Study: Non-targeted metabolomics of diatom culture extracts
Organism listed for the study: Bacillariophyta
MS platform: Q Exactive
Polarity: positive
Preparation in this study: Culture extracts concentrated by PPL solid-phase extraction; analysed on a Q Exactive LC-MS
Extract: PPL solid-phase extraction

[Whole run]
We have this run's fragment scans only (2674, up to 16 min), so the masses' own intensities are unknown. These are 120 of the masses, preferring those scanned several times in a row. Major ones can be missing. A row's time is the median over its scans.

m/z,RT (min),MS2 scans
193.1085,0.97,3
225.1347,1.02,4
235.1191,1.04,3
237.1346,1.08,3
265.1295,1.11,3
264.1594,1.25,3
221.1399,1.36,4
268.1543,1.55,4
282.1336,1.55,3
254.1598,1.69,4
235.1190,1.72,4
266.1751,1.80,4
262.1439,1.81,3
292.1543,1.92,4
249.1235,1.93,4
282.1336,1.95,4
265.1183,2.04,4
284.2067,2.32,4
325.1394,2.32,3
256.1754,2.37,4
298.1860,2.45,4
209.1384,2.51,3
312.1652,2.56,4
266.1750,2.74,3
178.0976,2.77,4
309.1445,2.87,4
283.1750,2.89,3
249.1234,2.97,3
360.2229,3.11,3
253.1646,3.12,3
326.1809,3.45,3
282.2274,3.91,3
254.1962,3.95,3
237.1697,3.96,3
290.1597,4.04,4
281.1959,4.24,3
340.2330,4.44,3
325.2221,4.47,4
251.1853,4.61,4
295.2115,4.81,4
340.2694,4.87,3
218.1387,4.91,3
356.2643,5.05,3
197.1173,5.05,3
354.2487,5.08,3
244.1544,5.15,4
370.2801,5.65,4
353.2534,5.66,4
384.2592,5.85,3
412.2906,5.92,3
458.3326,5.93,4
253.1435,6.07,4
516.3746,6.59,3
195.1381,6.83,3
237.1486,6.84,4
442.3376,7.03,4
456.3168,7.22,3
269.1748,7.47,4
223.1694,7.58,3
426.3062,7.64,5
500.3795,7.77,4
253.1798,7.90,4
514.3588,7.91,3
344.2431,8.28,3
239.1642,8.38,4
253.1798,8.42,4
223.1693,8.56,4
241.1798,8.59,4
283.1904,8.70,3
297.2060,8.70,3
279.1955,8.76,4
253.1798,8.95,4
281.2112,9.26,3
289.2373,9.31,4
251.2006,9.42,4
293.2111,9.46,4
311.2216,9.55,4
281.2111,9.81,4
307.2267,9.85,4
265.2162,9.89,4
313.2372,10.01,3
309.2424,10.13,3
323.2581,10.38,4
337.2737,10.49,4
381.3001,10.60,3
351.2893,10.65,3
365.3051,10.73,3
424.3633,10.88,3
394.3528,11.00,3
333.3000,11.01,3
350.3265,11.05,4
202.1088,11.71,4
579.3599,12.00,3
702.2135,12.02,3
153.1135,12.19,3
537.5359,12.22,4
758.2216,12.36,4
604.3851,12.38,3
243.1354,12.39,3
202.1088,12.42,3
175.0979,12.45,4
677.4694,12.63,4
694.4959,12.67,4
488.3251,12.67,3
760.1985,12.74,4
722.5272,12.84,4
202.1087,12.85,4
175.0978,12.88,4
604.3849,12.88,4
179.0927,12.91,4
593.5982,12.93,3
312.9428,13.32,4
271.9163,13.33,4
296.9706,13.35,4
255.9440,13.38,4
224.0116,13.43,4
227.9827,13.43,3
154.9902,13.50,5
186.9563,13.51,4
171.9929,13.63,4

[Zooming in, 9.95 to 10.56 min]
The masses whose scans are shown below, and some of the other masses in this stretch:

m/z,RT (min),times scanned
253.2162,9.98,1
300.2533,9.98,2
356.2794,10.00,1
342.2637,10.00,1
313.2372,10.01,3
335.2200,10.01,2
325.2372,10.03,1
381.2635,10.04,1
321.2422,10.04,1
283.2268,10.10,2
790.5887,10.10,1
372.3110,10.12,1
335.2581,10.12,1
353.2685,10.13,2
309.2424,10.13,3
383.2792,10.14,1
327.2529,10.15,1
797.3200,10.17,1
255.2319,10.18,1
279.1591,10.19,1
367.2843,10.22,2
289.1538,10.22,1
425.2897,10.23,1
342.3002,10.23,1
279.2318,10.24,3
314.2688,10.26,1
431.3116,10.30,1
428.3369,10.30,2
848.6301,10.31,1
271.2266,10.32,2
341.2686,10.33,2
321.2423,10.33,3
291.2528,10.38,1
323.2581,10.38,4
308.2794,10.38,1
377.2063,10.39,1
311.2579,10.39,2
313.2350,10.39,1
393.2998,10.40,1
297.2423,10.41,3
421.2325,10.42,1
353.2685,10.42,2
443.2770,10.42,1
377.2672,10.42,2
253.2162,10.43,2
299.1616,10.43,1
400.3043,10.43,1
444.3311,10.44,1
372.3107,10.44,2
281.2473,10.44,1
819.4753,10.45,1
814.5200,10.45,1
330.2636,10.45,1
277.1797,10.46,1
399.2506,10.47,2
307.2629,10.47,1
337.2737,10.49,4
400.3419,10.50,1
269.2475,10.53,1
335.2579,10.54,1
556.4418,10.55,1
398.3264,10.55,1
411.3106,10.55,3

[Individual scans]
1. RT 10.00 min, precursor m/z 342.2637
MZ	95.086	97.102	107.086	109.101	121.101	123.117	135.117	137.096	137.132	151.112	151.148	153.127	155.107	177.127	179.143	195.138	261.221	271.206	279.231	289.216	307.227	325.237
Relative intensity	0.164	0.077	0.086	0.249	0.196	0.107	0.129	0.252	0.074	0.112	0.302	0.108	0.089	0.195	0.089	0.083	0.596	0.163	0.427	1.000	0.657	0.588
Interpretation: C19H36NO4+; most likely C19H32O4 as [M+NH4]+. No structure assigned.

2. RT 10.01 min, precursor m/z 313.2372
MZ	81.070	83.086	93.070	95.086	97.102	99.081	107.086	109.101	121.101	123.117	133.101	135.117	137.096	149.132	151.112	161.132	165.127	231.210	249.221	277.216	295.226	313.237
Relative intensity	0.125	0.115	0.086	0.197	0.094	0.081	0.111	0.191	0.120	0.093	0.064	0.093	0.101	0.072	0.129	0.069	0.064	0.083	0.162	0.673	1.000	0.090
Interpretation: C18H33O4+; most likely C18H32O4 as [M+H]+. No structure assigned.

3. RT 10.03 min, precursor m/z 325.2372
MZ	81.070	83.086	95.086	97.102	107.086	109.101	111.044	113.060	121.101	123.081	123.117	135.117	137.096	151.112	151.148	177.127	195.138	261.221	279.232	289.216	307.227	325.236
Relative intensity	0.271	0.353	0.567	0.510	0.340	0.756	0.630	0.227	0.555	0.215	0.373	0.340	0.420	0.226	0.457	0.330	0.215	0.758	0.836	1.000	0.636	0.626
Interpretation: Appears at about the same time as scan 1, and together they fit one molecule, C19H32O4, as [M+NH4]+ there and [M+H]+ here. From this scan alone: Precursor loses H2O to 307.227, 2 H2O to 289.216, CH2O2 to 279.232, CH2O2 + H2O to 261.221. Small ions: 151.112 C10H15O+, 137.096 C9H13O+, 135.117 C10H15+, 123.117 C9H15+, 113.060 C6H9O2+, 111.044 C6H7O2+, 109.101 C8H13+, 107.086 C8H11+, 97.102 C7H13+, 95.086 C7H11+, 83.086 C6H11+, 81.070 C6H9+. No confident formula. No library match.

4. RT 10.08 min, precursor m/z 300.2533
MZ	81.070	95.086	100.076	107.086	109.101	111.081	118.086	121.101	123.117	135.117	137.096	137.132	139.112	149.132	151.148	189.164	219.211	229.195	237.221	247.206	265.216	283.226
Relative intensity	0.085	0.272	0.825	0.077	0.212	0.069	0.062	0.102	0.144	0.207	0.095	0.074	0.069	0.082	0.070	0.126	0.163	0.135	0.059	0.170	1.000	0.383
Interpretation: The ion is C17H34NO3+. (p = 1.00).
Annotated peaks:
  m/z 81.070 C6H9+
  m/z 95.086 C7H11+
  m/z 107.086 C8H11+
  m/z 109.101 C8H13+
  m/z 111.081 C7H11O+
  m/z 123.117 C9H15+
  m/z 135.117 C10H15+
  m/z 137.096 C9H13O+
  m/z 137.132 C10H17+
  m/z 139.112 C9H15O+
  m/z 149.132 C11H17+
  m/z 151.148 C11H19+
  m/z 189.164 C14H21+
  m/z 219.211 C16H27+
  m/z 229.195 C17H25+
  m/z 247.206 C17H27O+ (2 H2O + NH3 lost)

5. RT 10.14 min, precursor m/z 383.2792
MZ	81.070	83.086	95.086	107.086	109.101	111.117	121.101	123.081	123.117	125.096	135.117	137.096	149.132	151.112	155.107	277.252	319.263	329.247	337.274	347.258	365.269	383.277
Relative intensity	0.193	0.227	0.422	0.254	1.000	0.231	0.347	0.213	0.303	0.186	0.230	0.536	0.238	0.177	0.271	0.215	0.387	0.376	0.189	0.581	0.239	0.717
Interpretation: Precursor loses H2O to 365.269, CH2O2 to 337.274, 3 H2O to 329.247, CH2O2 + H2O to 319.263. Small ions: 155.107 C9H15O2+, 151.112 C10H15O+, 149.132 C11H17+, 137.096 C9H13O+, 135.117 C10H15+, 125.096 C8H13O+, 123.117 C9H15+, 111.117 C8H15+, 109.101 C8H13+, 107.086 C8H11+, 95.086 C7H11+, 83.086 C6H11+, 81.070 C6H9+. No confident formula. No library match.

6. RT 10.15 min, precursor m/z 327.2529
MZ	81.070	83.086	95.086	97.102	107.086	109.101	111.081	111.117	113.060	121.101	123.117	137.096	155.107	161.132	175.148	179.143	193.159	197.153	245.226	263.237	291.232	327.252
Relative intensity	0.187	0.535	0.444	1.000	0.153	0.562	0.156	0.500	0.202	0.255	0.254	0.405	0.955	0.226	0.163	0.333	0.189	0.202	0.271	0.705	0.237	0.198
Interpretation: C19H35O4+; most likely C19H34O4 as [M+H]+. No structure assigned. (p = 0.78).
Annotated peaks:
  m/z 81.070 C6H9+
  m/z 83.086 C6H11+
  m/z 95.086 C7H11+
  m/z 97.102 C7H13+
  m/z 107.086 C8H11+
  m/z 109.101 C8H13+
  m/z 111.081 C7H11O+
  m/z 111.117 C8H15+
  m/z 113.060 C6H9O2+
  m/z 123.117 C9H15+
  m/z 137.096 C9H13O+
  m/z 155.107 C9H15O2+
  m/z 161.132 C12H17+
  m/z 175.148 C13H19+
  m/z 179.143 C12H19O+
  m/z 193.159 C13H21O+
  m/z 197.153 C12H21O2+
  m/z 327.252 C19H35O4+ (precursor)

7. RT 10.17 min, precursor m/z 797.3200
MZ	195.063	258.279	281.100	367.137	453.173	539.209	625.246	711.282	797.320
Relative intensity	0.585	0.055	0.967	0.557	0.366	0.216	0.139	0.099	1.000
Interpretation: C36H54NaO18+; most likely C36H54O18 as [M+Na]+. No structure assigned. (p = 0.89). Class: Carboxylic acids and derivatives.
Annotated peaks:
  m/z 195.063 C8H12NaO4+
  m/z 281.100 C12H18NaO6+
  m/z 367.137 C16H24NaO8+
  m/z 453.173 C20H30NaO10+
  m/z 797.320 C36H54NaO18+ (precursor)
Candidates for C36H54O18 [M+Na]+, with the chance of each:
  CC1CC(=O)OC(C)CC(=O)OC(C)CC(=O)OC(C)CC(=O)OC(C)CC(=O)OC(C)CC(=O)OC(C)CC(=O)OC(C)CC(=O)OC(C)CC(=O)O1 (in silico) (18%)
  other (82%)

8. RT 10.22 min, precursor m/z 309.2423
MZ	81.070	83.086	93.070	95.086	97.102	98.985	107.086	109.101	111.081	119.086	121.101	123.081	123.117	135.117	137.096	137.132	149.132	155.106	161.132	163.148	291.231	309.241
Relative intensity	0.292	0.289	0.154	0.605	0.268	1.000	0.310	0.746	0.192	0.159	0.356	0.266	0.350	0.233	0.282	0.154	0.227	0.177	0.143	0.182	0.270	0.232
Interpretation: Comes out with scan 6, and together they fit one molecule, C19H34O4, as [M+H]+ there and [M+H-H2O]+ here. So this ion is probably C19H33O3+.
Annotated peaks:
  m/z 81.070 C6H9+
  m/z 83.086 C6H11+
  m/z 93.070 C7H9+
  m/z 95.086 C7H11+
  m/z 97.102 C7H13+
  m/z 107.086 C8H11+
  m/z 109.101 C8H13+
  m/z 111.081 C7H11O+
  m/z 119.086 C9H11+
  m/z 123.117 C9H15+
  m/z 135.117 C10H15+
  m/z 137.096 C9H13O+
  m/z 137.132 C10H17+
  m/z 149.132 C11H17+
  m/z 155.106 C9H15O2+
  m/z 161.132 C12H17+
  m/z 163.148 C12H19+
  m/z 309.241 C19H33O3+ (precursor)

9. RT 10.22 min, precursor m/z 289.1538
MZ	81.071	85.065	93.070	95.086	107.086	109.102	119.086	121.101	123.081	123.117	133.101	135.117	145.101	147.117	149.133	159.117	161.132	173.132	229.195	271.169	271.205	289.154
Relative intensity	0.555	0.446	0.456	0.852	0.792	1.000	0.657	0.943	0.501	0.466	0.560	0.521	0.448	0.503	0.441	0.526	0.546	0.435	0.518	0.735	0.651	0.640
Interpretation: Small ions: 173.132 C13H17+, 161.132 C12H17+, 159.117 C12H15+, 149.133 C11H17+, 147.117 C11H15+, 145.101 C11H13+, 135.117 C10H15+, 133.101 C10H13+, 123.117 C9H15+, 119.086 C9H11+, 109.102 C8H13+, 107.086 C8H11+, 95.086 C7H11+, 93.070 C7H9+, 85.065 C5H9O+, 81.071 C6H9+. Tentative formulas, best first: C16H21N2O3+, score 0.15. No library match.

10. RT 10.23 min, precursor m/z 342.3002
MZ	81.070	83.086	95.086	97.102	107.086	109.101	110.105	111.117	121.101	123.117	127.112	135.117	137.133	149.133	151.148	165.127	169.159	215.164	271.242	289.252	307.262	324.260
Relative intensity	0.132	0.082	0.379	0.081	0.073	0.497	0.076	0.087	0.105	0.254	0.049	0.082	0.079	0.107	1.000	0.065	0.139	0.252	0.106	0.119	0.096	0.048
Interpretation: C20H40NO3+; most likely C20H36O3 as [M+NH4]+. No structure assigned. (p = 0.81).
Annotated peaks:
  m/z 81.070 C6H9+
  m/z 83.086 C6H11+
  m/z 95.086 C7H11+
  m/z 97.102 C7H13+
  m/z 107.086 C8H11+
  m/z 109.101 C8H13+
  m/z 111.117 C8H15+
  m/z 123.117 C9H15+
  m/z 127.112 C8H15O+
  m/z 135.117 C10H15+
  m/z 137.133 C10H17+
  m/z 149.133 C11H17+
  m/z 151.148 C11H19+
  m/z 165.127 C11H17O+
  m/z 169.159 C11H21O+
  m/z 215.164 C12H23O3+

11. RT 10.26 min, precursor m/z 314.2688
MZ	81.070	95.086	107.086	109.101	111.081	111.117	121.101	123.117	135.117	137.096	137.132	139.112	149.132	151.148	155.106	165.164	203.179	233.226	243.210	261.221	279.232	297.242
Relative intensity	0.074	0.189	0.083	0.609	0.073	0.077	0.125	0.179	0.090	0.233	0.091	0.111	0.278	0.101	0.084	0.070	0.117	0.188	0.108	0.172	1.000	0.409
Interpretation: C18H36NO3+; most likely C18H32O3 as [M+NH4]+. No structure assigned. (p = 0.99).
Annotated peaks:
  m/z 81.070 C6H9+
  m/z 95.086 C7H11+
  m/z 107.086 C8H11+
  m/z 109.101 C8H13+
  m/z 111.081 C7H11O+
  m/z 111.117 C8H15+
  m/z 123.117 C9H15+
  m/z 135.117 C10H15+
  m/z 137.096 C9H13O+
  m/z 137.132 C10H17+
  m/z 139.112 C9H15O+
  m/z 149.132 C11H17+
  m/z 151.148 C11H19+
  m/z 155.106 C9H15O2+
  m/z 165.164 C12H21+
  m/z 203.179 C15H23+

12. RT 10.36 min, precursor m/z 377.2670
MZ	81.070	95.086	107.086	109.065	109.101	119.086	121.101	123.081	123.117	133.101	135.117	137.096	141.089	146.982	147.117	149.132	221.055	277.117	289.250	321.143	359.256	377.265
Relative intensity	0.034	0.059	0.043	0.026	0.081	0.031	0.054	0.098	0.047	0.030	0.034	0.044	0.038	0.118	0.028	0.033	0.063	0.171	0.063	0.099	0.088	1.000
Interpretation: Ion formula probably C21H38NaO4+. Another ion of the same compound would help confirm this. (p = 0.67).
Annotated peaks:
  m/z 81.070 C6H9+
  m/z 95.086 C7H11+
  m/z 107.086 C8H11+
  m/z 109.065 C7H9O+
  m/z 109.101 C8H13+
  m/z 119.086 C9H11+
  m/z 123.117 C9H15+
  m/z 133.101 C10H13+
  m/z 135.117 C10H15+
  m/z 137.096 C9H13O+
  m/z 141.089 C6H14NaO2+
  m/z 147.117 C11H15+
  m/z 149.132 C11H17+
  m/z 359.256 C21H36NaO3+ (H2O lost)
  m/z 377.265 C21H38NaO4+ (precursor)

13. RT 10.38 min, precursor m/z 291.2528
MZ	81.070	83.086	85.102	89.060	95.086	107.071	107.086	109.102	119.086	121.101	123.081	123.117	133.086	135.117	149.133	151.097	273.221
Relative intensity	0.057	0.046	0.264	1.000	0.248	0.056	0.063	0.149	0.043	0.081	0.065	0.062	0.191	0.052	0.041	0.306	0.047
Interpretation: C16H35O4+; most likely C16H34O4 as [M+H]+. No structure assigned. (p = 0.92). Class: Organooxygen compounds.
Annotated peaks:
  m/z 81.070 C6H9+
  m/z 83.086 C6H11+
  m/z 85.102 C6H13+
  m/z 95.086 C7H11+
  m/z 107.071 C4H11O3+
  m/z 107.086 C8H11+
  m/z 109.102 C8H13+
  m/z 119.086 C9H11+
  m/z 123.117 C9H15+
  m/z 135.117 C10H15+
  m/z 149.133 C11H17+
  m/z 151.097 C6H15O4+

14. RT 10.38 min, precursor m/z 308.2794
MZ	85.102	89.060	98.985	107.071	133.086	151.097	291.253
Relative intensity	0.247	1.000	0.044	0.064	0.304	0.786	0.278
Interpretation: Elutes with scan 13, and the two masses fit one molecule, C16H34O4, as [M+H]+ there and [M+NH4]+ here. [M+NH4]+ of C16H34O4; a weak lead is 2-[2-(2-decoxyethoxy)ethoxy]ethanol, CCCCCCCCCCOCCOCCOCCO or something close to it. (p = 0.56). Class: Organooxygen compounds.
Annotated peaks:
  m/z 85.102 C6H13+
  m/z 107.071 C4H11O3+
  m/z 151.097 C6H15O4+

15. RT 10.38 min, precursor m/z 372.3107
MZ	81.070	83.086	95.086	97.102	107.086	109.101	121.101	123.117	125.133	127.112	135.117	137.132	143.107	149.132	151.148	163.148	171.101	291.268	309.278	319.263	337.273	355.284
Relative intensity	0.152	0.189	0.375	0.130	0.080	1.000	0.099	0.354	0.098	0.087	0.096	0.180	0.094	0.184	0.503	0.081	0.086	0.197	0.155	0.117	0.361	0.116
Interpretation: C21H42NO4+; most likely C21H38O4 as [M+NH4]+. No structure assigned. (p = 0.98).
Annotated peaks:
  m/z 81.070 C6H9+
  m/z 83.086 C6H11+
  m/z 95.086 C7H11+
  m/z 97.102 C7H13+
  m/z 107.086 C8H11+
  m/z 109.101 C8H13+
  m/z 123.117 C9H15+
  m/z 125.133 C9H17+
  m/z 127.112 C8H15O+
  m/z 135.117 C10H15+
  m/z 137.132 C10H17+
  m/z 143.107 C8H15O2+
  m/z 149.132 C11H17+
  m/z 151.148 C11H19+
  m/z 163.148 C12H19+
  m/z 171.101 C9H15O3+

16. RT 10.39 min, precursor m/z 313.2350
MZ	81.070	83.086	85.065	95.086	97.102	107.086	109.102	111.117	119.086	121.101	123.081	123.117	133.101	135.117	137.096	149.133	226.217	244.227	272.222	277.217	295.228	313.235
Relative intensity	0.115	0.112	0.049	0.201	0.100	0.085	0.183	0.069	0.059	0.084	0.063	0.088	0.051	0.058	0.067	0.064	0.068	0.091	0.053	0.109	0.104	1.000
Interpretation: Appears at about the same time as scan 14, and together they fit one molecule, C16H34O4, as [M+NH4]+ there and [M+Na]+ here. So this ion is probably C16H34NaO4+.
Annotated peaks:
  m/z 81.070 C6H9+
  m/z 83.086 C6H11+
  m/z 85.065 C5H9O+
  m/z 95.086 C7H11+
  m/z 97.102 C7H13+
  m/z 107.086 C8H11+
  m/z 109.102 C8H13+
  m/z 111.117 C8H15+
  m/z 119.086 C9H11+
  m/z 123.117 C9H15+
  m/z 133.101 C10H13+
  m/z 135.117 C10H15+
  m/z 137.096 C9H13O+
  m/z 149.133 C11H17+
  m/z 313.235 C16H34NaO4+ (precursor)

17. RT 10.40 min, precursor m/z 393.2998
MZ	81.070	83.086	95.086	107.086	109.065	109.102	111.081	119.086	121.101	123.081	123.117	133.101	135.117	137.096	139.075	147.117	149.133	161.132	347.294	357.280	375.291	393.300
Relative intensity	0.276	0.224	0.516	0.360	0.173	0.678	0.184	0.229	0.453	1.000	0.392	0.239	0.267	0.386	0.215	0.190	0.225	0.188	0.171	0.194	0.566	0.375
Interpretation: The ion is C24H41O4+. (p = 0.99).
Annotated peaks:
  m/z 81.070 C6H9+
  m/z 83.086 C6H11+
  m/z 95.086 C7H11+
  m/z 107.086 C8H11+
  m/z 109.065 C7H9O+
  m/z 109.102 C8H13+
  m/z 111.081 C7H11O+
  m/z 119.086 C9H11+
  m/z 123.117 C9H15+
  m/z 133.101 C10H13+
  m/z 135.117 C10H15+
  m/z 137.096 C9H13O+
  m/z 139.075 C8H11O2+
  m/z 147.117 C11H15+
  m/z 149.133 C11H17+
  m/z 161.132 C12H17+
  m/z 357.280 C24H37O2+ (2 H2O lost)
  m/z 375.291 C24H39O3+ (H2O lost)
  m/z 393.300 C24H41O4+ (precursor)

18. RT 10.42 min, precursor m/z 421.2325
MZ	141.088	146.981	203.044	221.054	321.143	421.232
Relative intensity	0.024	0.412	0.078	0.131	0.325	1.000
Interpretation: The ion is C18H39NaO7P+.

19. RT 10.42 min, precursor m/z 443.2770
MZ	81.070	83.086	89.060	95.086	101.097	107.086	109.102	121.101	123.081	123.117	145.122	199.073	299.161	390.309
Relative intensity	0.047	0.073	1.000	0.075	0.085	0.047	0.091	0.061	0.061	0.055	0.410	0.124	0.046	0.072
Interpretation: Ion formula probably C20H44O8P+. (p = 0.53).
Annotated peaks:
  m/z 81.070 C6H9+
  m/z 83.086 C6H11+
  m/z 89.060 C4H9O2+
  m/z 95.086 C7H11+
  m/z 101.097 C6H13O+
  m/z 107.086 C8H11+
  m/z 109.102 C8H13+
  m/z 123.117 C9H15+
  m/z 145.122 C8H17O2+
  m/z 199.073 C6H16O5P+

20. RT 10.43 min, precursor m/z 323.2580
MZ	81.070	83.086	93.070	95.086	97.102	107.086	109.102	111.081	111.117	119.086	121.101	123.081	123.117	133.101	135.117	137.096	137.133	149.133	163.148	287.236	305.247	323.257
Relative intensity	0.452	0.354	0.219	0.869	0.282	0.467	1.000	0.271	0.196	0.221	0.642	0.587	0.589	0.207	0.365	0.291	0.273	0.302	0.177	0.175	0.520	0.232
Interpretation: The ion is C20H35O3+. (p = 1.00).
Annotated peaks:
  m/z 81.070 C6H9+
  m/z 83.086 C6H11+
  m/z 93.070 C7H9+
  m/z 95.086 C7H11+
  m/z 97.102 C7H13+
  m/z 107.086 C8H11+
  m/z 109.102 C8H13+
  m/z 111.081 C7H11O+
  m/z 111.117 C8H15+
  m/z 119.086 C9H11+
  m/z 123.117 C9H15+
  m/z 133.101 C10H13+
  m/z 135.117 C10H15+
  m/z 137.096 C9H13O+
  m/z 137.133 C10H17+
  m/z 149.133 C11H17+
  m/z 163.148 C12H19+
  m/z 323.257 C20H35O3+ (precursor)

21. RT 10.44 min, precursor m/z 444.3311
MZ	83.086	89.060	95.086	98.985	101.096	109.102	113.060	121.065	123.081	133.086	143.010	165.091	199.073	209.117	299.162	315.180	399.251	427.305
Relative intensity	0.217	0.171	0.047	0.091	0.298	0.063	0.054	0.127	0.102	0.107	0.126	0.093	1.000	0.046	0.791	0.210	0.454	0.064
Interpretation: C24H46NO6+; most likely C24H42O6 as [M+NH4]+. No structure assigned. Some main peaks are unassigned, so the spectrum may be mixed.

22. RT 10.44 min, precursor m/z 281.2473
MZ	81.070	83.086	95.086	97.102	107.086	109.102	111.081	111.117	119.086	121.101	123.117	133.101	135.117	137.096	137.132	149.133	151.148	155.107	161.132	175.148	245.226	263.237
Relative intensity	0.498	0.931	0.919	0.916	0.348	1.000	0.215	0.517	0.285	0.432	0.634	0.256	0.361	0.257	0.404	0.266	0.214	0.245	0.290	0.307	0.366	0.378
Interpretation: The ion is C18H33O2+. (p = 1.00). Class: Fatty Acyls.
Annotated peaks:
  m/z 81.070 C6H9+
  m/z 83.086 C6H11+
  m/z 95.086 C7H11+
  m/z 97.102 C7H13+
  m/z 107.086 C8H11+
  m/z 109.102 C8H13+
  m/z 111.081 C7H11O+
  m/z 111.117 C8H15+
  m/z 119.086 C9H11+
  m/z 123.117 C9H15+
  m/z 133.101 C10H13+
  m/z 135.117 C10H15+
  m/z 137.096 C9H13O+
  m/z 137.132 C10H17+
  m/z 149.133 C11H17+
  m/z 151.148 C11H19+
  m/z 155.107 C9H15O2+
  m/z 245.226 C18H29+ (2 H2O lost)
  m/z 263.237 C18H31O+ (H2O lost)

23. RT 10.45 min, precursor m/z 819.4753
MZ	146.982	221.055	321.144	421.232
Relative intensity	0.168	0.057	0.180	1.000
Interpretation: The ion is C36H78NaO14P2+.

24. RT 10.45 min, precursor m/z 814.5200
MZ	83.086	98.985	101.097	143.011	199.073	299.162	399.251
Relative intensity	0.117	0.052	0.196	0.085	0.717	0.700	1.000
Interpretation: Likely Tri(butoxyethyl)phosphate, CCCCOCCOP(=O)(OCCOCCCC)OCCOCCCC (C18H39O7P, [2M+NH4]+). (p = 0.84). Class: Organic phosphoric acids and derivatives. Another ion of the same compound would help confirm this.
Annotated peaks:
  m/z 83.086 C6H11+
  m/z 98.985 H4O4P+
  m/z 101.097 C6H13O+
  m/z 143.011 C2H8O5P+
  m/z 199.073 C6H16O5P+
  m/z 399.251 C18H40O7P+

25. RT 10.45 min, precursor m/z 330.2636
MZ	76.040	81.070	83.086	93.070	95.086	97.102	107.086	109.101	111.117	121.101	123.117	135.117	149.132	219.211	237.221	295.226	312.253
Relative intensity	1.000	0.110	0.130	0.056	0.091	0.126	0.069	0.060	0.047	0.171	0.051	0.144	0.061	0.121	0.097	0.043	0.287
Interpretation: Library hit: 3-hydroxyhexadecanoyl glycine; C18H35NO4; [M+H]+; CCCCCCCCCCCCCC(O)CC(=O)NCC(=O)O. The spectrum does not place double bonds or branches. (Organic acids and derivatives / Carboxylic acids and derivatives).
Annotated peaks:
  m/z 76.040 C2H6NO2+
  m/z 81.070 C6H9+
  m/z 83.086 C6H11+
  m/z 93.070 C7H9+
  m/z 95.086 C7H11+
  m/z 97.102 C7H13+
  m/z 107.086 C8H11+
  m/z 109.101 C8H13+
  m/z 111.117 C8H15+
  m/z 123.117 C9H15+
  m/z 135.117 C10H15+
  m/z 149.132 C11H17+
  m/z 219.211 C16H27+

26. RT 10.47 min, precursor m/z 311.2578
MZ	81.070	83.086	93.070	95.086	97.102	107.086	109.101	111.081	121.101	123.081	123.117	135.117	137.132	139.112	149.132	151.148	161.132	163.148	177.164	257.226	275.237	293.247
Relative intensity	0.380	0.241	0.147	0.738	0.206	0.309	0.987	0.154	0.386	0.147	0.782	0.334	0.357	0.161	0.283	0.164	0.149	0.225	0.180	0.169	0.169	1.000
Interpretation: The ion is C19H35O3+. (p = 1.00).
Annotated peaks:
  m/z 81.070 C6H9+
  m/z 83.086 C6H11+
  m/z 93.070 C7H9+
  m/z 95.086 C7H11+
  m/z 97.102 C7H13+
  m/z 107.086 C8H11+
  m/z 109.101 C8H13+
  m/z 111.081 C7H11O+
  m/z 123.117 C9H15+
  m/z 135.117 C10H15+
  m/z 137.132 C10H17+
  m/z 139.112 C9H15O+
  m/z 149.132 C11H17+
  m/z 151.148 C11H19+
  m/z 161.132 C12H17+
  m/z 163.148 C12H19+
  m/z 177.164 C13H21+

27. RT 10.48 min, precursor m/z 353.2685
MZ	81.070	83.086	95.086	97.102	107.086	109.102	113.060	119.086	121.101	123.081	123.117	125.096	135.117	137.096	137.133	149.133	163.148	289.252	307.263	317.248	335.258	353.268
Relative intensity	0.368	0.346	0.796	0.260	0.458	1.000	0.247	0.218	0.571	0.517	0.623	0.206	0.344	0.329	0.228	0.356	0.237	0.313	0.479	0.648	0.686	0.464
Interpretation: The ion is C21H37O4+. (p = 0.99).
Annotated peaks:
  m/z 81.070 C6H9+
  m/z 83.086 C6H11+
  m/z 95.086 C7H11+
  m/z 97.102 C7H13+
  m/z 107.086 C8H11+
  m/z 109.102 C8H13+
  m/z 113.060 C6H9O2+
  m/z 119.086 C9H11+
  m/z 123.117 C9H15+
  m/z 125.096 C8H13O+
  m/z 135.117 C10H15+
  m/z 137.096 C9H13O+
  m/z 137.133 C10H17+
  m/z 149.133 C11H17+
  m/z 163.148 C12H19+
  m/z 317.248 C21H33O2+ (2 H2O lost)
  m/z 335.258 C21H35O3+ (H2O lost)
  m/z 353.268 C21H37O4+ (precursor)

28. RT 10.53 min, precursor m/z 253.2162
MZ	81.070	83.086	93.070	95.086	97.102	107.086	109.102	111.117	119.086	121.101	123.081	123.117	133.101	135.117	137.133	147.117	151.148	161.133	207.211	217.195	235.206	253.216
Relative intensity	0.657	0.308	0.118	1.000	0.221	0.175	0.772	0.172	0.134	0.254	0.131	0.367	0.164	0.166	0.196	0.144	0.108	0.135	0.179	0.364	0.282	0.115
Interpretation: Level 3: related to FA 20:2, with -C4H8 (-56.0626 Da). So [M+H]+ of C16H28O2. Reads as C4H8 fewer (shorter chain).
Annotated peaks:
  m/z 81.070 C6H9+
  m/z 83.086 C6H11+
  m/z 93.070 C7H9+
  m/z 95.086 C7H11+
  m/z 97.102 C7H13+
  m/z 107.086 C8H11+
  m/z 109.102 C8H13+
  m/z 111.117 C8H15+
  m/z 119.086 C9H11+
  m/z 123.117 C9H15+
  m/z 133.101 C10H13+
  m/z 135.117 C10H15+
  m/z 137.133 C10H17+
  m/z 151.148 C11H19+
  m/z 217.195 C16H25+ (2 H2O lost)
  m/z 235.206 C16H27O+ (H2O lost)
  m/z 253.216 C16H29O2+ (precursor)

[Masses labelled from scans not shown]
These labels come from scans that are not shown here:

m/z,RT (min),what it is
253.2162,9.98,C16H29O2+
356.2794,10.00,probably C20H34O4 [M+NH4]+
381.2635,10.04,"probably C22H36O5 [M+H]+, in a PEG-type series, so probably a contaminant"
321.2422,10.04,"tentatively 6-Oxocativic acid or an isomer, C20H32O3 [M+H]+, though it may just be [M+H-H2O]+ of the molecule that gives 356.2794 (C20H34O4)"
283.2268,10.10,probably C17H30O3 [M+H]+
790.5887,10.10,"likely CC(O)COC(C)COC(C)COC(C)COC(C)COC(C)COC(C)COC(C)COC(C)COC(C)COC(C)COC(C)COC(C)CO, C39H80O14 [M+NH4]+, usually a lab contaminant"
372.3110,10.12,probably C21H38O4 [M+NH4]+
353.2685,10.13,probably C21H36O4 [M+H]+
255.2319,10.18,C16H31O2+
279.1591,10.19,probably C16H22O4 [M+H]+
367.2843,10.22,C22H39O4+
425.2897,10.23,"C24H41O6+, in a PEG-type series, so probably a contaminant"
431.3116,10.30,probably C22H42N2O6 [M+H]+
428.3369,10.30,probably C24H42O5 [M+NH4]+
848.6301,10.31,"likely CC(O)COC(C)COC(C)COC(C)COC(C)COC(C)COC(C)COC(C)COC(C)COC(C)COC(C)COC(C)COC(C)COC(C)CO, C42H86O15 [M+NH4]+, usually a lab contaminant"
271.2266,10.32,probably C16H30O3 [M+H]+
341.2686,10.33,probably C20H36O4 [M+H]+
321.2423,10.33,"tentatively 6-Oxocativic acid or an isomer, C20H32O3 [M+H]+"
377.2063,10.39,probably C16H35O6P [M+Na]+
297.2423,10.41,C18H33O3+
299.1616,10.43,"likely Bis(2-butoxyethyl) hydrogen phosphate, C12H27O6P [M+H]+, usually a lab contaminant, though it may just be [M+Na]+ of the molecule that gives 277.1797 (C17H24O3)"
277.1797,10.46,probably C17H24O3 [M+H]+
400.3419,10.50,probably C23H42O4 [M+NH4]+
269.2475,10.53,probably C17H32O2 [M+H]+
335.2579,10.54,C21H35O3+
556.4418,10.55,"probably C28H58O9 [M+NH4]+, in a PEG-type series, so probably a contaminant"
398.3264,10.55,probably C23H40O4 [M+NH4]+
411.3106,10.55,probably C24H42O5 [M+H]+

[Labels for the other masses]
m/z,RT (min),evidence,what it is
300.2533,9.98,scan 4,C17H34NO3+
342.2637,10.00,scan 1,probably C19H32O4 [M+NH4]+
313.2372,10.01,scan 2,probably C18H32O4 [M+H]+
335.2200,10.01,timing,probably [M+Na]+ of the molecule that gives 313.2372 (C18H32O4)
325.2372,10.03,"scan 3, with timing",probably [M+H]+ of the molecule that gives 342.2637 (C19H32O4)
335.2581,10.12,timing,probably [M+H-H2O]+ of the molecule that gives 353.2685 (C21H36O4)
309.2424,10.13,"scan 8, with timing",probably [M+H-H2O]+ of the molecule that gives 327.2529 (C19H34O4)
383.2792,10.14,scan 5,not assigned
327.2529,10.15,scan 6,probably C19H34O4 [M+H]+
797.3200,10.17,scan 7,probably C36H54O18 [M+Na]+
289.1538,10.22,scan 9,not assigned
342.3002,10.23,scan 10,probably C20H36O3 [M+NH4]+
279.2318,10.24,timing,probably [M+H-H2O]+ of the molecule that gives 314.2688 (C18H32O3)
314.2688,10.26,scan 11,probably C18H32O3 [M+NH4]+
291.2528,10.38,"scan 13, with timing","probably [M+H]+ of the molecule that gives 308.2794 (tentatively 2-[2-(2-decoxyethoxy)ethoxy]ethanol or an isomer), usually a lab contaminant"
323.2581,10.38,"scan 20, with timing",probably [M+H-H2O]+ of the molecule that gives 341.2686 (C20H36O4)
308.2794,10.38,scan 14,"tentatively 2-[2-(2-decoxyethoxy)ethoxy]ethanol or an isomer, C16H34O4 [M+NH4]+, usually a lab contaminant"
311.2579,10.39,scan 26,C19H35O3+
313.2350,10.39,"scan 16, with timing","probably [M+Na]+ of the molecule that gives 308.2794 (tentatively 2-[2-(2-decoxyethoxy)ethoxy]ethanol or an isomer), usually a lab contaminant"
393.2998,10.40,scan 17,C24H41O4+
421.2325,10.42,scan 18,probably C18H39NaO7P+
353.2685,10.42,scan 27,C21H37O4+
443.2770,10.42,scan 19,tentatively C20H44O8P+
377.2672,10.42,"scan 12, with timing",probably [M+Na]+ of the molecule that gives 372.3107 (C21H38O4)
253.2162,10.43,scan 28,probably C16H28O2 [M+H]+
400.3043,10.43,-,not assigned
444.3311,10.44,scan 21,probably C24H42O6 [M+NH4]+ (the spectrum may be mixed)
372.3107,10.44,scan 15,probably C21H38O4 [M+NH4]+
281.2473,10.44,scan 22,C18H33O2+
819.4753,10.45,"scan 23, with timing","probably [2M+Na]+ of the molecule that gives 814.5200 (likely Tri(butoxyethyl)phosphate), usually a lab contaminant"
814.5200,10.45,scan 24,"likely Tri(butoxyethyl)phosphate, C18H39O7P [2M+NH4]+, usually a lab contaminant"
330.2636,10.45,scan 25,"putatively 3-hydroxyhexadecanoyl glycine or an isomer, C18H35NO4 [M+H]+"
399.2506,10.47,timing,"probably [M+H]+ of the molecule that gives 814.5200 (likely Tri(butoxyethyl)phosphate), usually a lab contaminant"
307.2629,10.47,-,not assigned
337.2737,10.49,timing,probably [M+H-H2O]+ of the molecule that gives 372.3107 (C21H38O4)

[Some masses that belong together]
- At 10.00 min, 2 masses probably come from one molecule, C19H32O4: 342.2637 [M+NH4]+ and 325.2372 [M+H]+.
- At 10.01 min, 2 masses probably come from one molecule, C18H32O4: 313.2372 [M+H]+ and 335.2200 [M+Na]+.
- At 10.13 min, 2 masses probably come from one molecule, C21H36O4: 353.2685 [M+H]+ and 335.2581 [M+H-H2O]+.
- At 10.15 min, 2 masses probably come from one molecule, C19H34O4: 327.2529 [M+H]+ and 309.2424 [M+H-H2O]+.
- At 10.26 min, 2 masses probably come from one molecule, C18H32O3: 314.2688 [M+NH4]+ and 279.2318 [M+H-H2O]+.
- At 10.33 min, 2 masses probably come from one molecule, C20H36O4: 341.2686 [M+H]+ and 323.2581 [M+H-H2O]+.
- At 10.38 min, 3 masses probably come from one molecule, tentatively 2-[2-(2-decoxyethoxy)ethoxy]ethanol or an isomer (C16H34O4), usually a lab contaminant: 308.2794 [M+NH4]+, 291.2528 [M+H]+ and 313.2350 [M+Na]+.
- At 10.44 min, 3 masses probably come from one molecule, C21H38O4: 372.3107 [M+NH4]+, 377.2672 [M+Na]+ and 337.2737 [M+H-H2O]+.
- At 10.45 min, 3 masses probably come from one molecule, likely Tri(butoxyethyl)phosphate (C18H39O7P), usually a lab contaminant: 814.5200 [2M+NH4]+, 399.2506 [M+H]+ and 819.4753 [2M+Na]+.